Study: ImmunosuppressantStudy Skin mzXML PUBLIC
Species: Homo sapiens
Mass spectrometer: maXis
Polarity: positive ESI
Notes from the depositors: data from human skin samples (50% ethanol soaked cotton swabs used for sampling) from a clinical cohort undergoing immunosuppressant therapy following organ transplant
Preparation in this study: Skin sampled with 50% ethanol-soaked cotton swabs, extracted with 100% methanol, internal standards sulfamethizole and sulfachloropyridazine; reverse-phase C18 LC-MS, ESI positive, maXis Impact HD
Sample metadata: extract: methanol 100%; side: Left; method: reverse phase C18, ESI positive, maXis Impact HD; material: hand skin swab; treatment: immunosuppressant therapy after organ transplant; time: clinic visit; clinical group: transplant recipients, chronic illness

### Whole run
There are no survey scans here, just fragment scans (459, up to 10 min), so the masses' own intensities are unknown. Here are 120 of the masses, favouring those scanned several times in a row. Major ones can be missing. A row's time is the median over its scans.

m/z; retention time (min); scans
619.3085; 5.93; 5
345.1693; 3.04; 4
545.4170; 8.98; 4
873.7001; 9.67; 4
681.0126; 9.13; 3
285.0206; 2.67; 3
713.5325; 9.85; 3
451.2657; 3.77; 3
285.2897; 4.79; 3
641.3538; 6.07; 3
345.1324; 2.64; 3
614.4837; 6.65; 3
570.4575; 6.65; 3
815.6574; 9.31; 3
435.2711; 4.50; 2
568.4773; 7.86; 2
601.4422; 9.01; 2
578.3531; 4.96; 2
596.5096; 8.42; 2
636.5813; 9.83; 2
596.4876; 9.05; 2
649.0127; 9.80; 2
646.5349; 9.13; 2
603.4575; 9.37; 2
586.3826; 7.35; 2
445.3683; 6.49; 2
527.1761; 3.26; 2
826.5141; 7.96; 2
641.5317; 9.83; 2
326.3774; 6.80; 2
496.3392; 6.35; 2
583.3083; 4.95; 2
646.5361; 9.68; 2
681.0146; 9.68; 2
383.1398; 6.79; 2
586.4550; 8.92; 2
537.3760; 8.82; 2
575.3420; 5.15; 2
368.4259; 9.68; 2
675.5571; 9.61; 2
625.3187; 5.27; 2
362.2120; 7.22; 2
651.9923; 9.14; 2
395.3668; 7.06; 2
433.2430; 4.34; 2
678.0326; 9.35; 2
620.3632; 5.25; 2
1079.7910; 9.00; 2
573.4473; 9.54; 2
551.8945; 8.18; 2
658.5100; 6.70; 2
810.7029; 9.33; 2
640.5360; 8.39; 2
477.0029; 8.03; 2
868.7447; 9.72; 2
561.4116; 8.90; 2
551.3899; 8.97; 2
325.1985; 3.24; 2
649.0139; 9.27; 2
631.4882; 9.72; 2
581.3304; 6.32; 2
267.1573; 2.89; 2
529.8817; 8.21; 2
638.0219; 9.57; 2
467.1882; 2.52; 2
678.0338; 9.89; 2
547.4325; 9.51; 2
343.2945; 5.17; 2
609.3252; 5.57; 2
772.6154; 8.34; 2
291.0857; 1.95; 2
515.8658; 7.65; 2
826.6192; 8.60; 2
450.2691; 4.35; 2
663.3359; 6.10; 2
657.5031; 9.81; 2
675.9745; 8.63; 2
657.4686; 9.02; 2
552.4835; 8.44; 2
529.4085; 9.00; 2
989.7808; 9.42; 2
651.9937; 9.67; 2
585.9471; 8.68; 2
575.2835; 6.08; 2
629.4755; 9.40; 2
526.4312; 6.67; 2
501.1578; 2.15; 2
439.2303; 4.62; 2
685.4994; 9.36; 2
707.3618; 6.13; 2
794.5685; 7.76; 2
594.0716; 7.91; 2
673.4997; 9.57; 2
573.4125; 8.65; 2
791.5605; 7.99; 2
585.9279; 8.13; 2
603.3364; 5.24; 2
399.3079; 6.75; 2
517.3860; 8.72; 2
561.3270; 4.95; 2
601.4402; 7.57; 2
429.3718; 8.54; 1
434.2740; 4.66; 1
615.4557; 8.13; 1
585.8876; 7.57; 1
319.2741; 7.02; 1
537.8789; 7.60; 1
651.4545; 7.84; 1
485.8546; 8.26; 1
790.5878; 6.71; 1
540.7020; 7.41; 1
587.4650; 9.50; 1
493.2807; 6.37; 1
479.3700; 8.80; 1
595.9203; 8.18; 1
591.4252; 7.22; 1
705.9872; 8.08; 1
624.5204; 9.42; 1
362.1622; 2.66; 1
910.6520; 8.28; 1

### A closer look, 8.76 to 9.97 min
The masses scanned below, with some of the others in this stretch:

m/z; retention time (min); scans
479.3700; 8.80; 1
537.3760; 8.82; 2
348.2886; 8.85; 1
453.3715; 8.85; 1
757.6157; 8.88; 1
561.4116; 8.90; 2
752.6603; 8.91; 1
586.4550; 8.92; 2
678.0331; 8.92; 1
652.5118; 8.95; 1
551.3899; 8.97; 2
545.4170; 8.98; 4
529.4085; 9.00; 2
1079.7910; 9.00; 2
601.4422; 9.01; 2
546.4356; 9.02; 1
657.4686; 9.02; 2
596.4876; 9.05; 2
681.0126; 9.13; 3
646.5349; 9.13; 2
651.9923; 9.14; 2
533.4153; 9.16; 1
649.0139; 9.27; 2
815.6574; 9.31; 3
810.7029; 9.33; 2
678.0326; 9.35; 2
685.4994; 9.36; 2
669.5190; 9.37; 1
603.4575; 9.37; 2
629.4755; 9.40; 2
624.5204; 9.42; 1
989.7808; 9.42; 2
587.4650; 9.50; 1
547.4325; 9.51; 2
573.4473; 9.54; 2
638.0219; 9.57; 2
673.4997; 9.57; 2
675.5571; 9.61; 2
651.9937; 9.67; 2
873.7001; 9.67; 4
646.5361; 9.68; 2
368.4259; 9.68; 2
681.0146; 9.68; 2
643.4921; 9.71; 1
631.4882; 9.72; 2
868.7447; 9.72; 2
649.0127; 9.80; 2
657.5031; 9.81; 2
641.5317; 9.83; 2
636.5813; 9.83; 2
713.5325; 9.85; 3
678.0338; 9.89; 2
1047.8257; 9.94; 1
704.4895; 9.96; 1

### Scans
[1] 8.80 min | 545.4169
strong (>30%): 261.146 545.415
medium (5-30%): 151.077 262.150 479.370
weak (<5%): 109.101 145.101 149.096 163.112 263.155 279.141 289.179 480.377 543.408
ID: Ion formula probably C32H58NaO5+. Estimated probability 0.80.
Annotated peaks:
- 545.415 = C32H58NaO5+ (precursor)
- 479.370 = C27H52NaO5+ loss of C5H6
- 261.146 = C14H22NaO3+

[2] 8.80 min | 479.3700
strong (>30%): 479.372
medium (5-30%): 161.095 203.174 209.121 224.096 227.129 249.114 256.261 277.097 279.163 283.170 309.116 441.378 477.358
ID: Ion formula probably C27H52NaO5+. Another ion of the same compound would help confirm this.

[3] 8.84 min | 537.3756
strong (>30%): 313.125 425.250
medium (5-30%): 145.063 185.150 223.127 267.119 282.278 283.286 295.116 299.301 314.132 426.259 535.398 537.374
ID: Likely formula C29H54O7 ([M+Na]+, ion C29H54NaO7+). Estimated probability 0.93.
Annotated peaks:
- 537.374 = C29H54NaO7+ (precursor)
- 425.250 = C21H38NaO7+ loss of C8H16
- 313.125 = C13H22NaO7+
- 267.119 = C12H20NaO5+
- 145.063 = C8H10NaO+
Chance of each structure for C29H54O7 [M+Na]+:
- 35% tris(2-ethylhexyl) 1-hydroxyethane-1,1,2-tricarboxylate, CCCCC(CC)COC(=O)CC(O)(C(=O)OCC(CC)CCCC)C(=O)OCC(CC)CCCC
- 3% CCCCCCCCOC(=O)CC(O)(C(=O)OCCCCCCCC)C(=O)OCCCCCCCC (in silico)
- 62% not listed

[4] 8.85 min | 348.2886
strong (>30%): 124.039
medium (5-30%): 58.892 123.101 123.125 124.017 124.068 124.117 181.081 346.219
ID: Ion formula probably C22H38NO2+. Estimated probability 0.84. Likely class: Pyridines and derivatives.
Annotated peaks:
- 124.039 = C6H6NO2+

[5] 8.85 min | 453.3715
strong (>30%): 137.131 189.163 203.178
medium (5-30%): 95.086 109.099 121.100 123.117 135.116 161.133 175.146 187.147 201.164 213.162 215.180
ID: Composition C31H49O2+; not identified further. This scan alone may not settle the call.

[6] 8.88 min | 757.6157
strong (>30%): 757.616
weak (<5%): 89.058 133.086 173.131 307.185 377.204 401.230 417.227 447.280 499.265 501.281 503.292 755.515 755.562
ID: Ion formula probably C42H86NaO9+. Another ion of the same compound would help confirm this.

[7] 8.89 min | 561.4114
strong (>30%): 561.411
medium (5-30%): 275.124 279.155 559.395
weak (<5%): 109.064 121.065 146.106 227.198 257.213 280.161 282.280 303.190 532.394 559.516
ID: Ion formula probably C32H58NaO6+. Another ion of the same compound would help confirm this.

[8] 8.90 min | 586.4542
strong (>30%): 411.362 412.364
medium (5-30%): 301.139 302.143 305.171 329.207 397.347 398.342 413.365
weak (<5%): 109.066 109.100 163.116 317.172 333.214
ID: Ion formula probably C37H61O5+. The selected precursor is its M+1 isotope peak. Estimated probability 0.66.

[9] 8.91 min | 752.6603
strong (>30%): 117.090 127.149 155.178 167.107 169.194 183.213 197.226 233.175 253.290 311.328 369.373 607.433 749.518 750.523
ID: Ion formula probably C42H90NO9+. This scan alone may not settle the call.

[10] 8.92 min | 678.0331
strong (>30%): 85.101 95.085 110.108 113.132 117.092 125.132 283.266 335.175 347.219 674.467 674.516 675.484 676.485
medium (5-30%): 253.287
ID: Fragments with one fitting formula: 125.132 C9H17+, 117.092 C6H13O2+, 113.132 C8H17+, 95.085 C7H11+, 85.101 C6H13+.

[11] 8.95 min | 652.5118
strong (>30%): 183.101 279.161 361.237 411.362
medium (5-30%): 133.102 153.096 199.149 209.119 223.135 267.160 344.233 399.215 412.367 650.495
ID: No annotation.

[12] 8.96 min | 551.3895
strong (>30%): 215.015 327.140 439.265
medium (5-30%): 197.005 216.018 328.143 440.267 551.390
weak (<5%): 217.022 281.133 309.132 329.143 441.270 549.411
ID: Likely formula C30H56O7 ([M+Na]+, ion C30H56NaO7+). Estimated probability 0.84.
Annotated peaks:
- 551.390 = C30H56NaO7+ (precursor)
- 439.265 = C22H40NaO7+ loss of C8H16
- 327.140 = C14H24NaO7+
- 215.015 = C6H8NaO7+
- 197.005 = C6H6NaO6+
Chance of each structure for C30H56O7 [M+Na]+:
- 10% tris(2-ethylhexyl) 2-hydroxypropane-1,2,3-tricarboxylate, CCCCC(CC)COC(=O)CC(O)(CC(=O)OCC(CC)CCCC)C(=O)OCC(CC)CCCC
- 7% trioctan-3-yl 2-hydroxypropane-1,2,3-tricarboxylate, CCCCCC(CC)OC(=O)CC(O)(CC(=O)OC(CC)CCCCC)C(=O)OC(CC)CCCCC
- 6% CC(C)(C)CC(C)(C)OC(=O)CC(O)(CC(=O)OC(C)(C)CC(C)(C)C)C(=O)OC(C)(C)CC(C)(C)C
- 5% trioctan-4-yl 2-hydroxypropane-1,2,3-tricarboxylate, CCCCC(CCC)OC(=O)CC(O)(CC(=O)OC(CCC)CCCC)C(=O)OC(CCC)CCCC
- 4% trioctan-2-yl 2-hydroxypropane-1,2,3-tricarboxylate, CCCCCCC(C)OC(=O)CC(O)(CC(=O)OC(C)CCCCCC)C(=O)OC(C)CCCCCC
- 68% not listed

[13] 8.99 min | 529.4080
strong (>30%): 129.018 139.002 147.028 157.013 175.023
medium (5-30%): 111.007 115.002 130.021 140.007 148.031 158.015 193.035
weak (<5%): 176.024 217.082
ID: Comes out with scan 12, and together they fit one molecule, C30H56O7, as [M+Na]+ there and [M+H]+ here. The ion is then C30H57O7+.
Annotated peaks:
- 193.035 = C6H9O7+
- 157.013 = C6H5O5+
- 147.028 = C5H7O5+
- 129.018 = C5H5O4+
- 115.002 = C4H3O4+
- 111.007 = C5H3O3+

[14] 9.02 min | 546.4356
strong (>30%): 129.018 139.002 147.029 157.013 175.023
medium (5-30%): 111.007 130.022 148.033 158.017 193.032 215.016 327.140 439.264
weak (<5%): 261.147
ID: Comes out with scan 12, and the two masses fit one molecule, C30H56O7, as [M+Na]+ there and [M+NH4]+ here. So this ion is probably C30H60NO7+.
Annotated peaks:
- 261.147 = C16H21O3+
- 175.023 = C6H7O6+
- 157.013 = C6H5O5+
- 147.029 = C5H7O5+
- 129.018 = C5H5O4+
- 111.007 = C5H3O3+

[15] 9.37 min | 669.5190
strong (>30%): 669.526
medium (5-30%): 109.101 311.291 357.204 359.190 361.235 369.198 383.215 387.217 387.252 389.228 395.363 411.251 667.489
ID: Fragments with one fitting formula: 109.101 C8H13+.

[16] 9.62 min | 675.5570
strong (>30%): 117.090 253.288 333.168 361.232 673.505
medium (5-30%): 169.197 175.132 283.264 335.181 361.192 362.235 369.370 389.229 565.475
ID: Ion formula probably C42H75O6+.

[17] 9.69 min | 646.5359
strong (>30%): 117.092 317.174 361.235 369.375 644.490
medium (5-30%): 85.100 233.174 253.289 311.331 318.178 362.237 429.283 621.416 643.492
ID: Fragments with one fitting formula: 117.092 C6H13O2+.

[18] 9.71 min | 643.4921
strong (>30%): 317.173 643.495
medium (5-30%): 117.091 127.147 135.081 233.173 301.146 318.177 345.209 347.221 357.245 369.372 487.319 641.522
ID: Ion formula probably C38H68NaO6+.
Annotated peaks:
- 643.495 = C38H68NaO6+ (precursor)
- 369.372 = C24H49O2+
- 135.081 = C9H11O+
- 117.091 = C6H13O2+

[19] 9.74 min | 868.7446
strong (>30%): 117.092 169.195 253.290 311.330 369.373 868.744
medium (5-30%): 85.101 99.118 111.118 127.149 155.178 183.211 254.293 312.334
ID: Fragments with one fitting formula: 169.195 C12H25+, 127.149 C9H19+, 117.092 C6H13O2+, 111.118 C8H15+, 99.118 C7H15+, 85.101 C6H13+.

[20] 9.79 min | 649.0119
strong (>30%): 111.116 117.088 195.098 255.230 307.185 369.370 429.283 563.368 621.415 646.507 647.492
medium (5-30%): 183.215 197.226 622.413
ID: Fragments with one fitting formula: 111.116 C8H15+.

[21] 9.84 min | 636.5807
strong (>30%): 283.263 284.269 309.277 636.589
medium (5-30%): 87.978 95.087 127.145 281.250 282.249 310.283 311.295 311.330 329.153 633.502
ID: Ion formula probably C36H78NO7+. This scan alone may not settle the call.

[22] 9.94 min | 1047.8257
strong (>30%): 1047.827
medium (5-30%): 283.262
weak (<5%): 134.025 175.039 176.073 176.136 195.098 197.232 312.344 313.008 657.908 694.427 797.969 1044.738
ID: Ion formula probably C57H116NaO14+. Another ion of the same compound would help confirm this.

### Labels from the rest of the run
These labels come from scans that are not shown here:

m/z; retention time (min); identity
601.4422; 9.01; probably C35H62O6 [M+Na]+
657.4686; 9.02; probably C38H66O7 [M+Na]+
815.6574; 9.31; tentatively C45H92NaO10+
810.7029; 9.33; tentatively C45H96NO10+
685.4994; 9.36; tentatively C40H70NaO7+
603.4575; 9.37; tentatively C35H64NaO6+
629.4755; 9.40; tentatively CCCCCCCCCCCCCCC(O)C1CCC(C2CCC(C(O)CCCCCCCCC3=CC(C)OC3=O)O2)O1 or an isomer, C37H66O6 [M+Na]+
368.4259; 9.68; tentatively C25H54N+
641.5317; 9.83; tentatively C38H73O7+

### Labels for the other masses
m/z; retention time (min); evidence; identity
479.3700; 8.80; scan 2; tentatively C27H52NaO5+
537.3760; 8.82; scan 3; probably C29H54O7 [M+Na]+
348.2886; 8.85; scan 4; tentatively C22H38NO2+
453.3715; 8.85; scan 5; probably C31H49O2+
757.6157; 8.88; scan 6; tentatively C42H86NaO9+
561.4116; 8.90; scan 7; tentatively C32H58NaO6+
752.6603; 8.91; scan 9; tentatively C42H90NO9+
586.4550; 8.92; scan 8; perhaps an isotope peak of C37H61O5+
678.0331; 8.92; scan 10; unknown
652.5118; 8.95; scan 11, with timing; probably [M+NH4]+ of the molecule that gives 657.4686 (C38H66O7)
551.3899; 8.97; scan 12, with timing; probably [M+Na]+ of the molecule that gives 546.4356 (C30H56O7)
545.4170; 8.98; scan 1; tentatively C32H58NaO5+
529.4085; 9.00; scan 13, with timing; probably [M+H]+ of the molecule that gives 546.4356 (C30H56O7)
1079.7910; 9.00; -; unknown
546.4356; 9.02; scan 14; probably C30H56O7 [M+NH4]+
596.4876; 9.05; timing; probably [M+NH4]+ of the molecule that gives 601.4422 (C35H62O6)
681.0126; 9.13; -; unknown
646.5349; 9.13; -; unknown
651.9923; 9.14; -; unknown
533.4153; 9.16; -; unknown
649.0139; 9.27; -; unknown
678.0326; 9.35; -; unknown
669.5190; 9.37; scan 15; unknown
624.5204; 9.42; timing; probably [M+NH4]+ of the molecule that gives 629.4755 (C37H66O6)
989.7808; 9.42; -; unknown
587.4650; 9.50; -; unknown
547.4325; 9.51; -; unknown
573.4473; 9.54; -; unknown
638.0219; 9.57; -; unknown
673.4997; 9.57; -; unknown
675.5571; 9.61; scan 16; tentatively C42H75O6+
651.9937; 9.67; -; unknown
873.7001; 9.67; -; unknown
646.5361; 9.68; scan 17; unknown
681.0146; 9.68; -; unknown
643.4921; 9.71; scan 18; tentatively C38H68NaO6+
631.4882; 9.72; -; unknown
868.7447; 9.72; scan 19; unknown
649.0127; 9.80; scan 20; unknown
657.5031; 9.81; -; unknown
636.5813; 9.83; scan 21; tentatively C36H78NO7+
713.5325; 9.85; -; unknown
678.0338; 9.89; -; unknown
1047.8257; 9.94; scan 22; tentatively C57H116NaO14+
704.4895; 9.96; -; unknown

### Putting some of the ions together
- At 9.01 min, 2 masses probably come from one molecule, C35H62O6: 601.4422 [M+Na]+ and 596.4876 [M+NH4]+.
- At 9.02 min, 3 masses probably come from one molecule, C30H56O7: 546.4356 [M+NH4]+, 529.4085 [M+H]+ and 551.3899 [M+Na]+.
- At 9.02 min, 2 masses probably come from one molecule, C38H66O7: 657.4686 [M+Na]+ and 652.5118 [M+NH4]+.
- At 9.40 min, 2 masses probably come from one molecule, tentatively CCCCCCCCCCCCCCC(O)C1CCC(C2CCC(C(O)CCCCCCCCC3=CC(C)OC3=O)O2)O1 or an isomer (C37H66O6): 629.4755 [M+Na]+ and 624.5204 [M+NH4]+.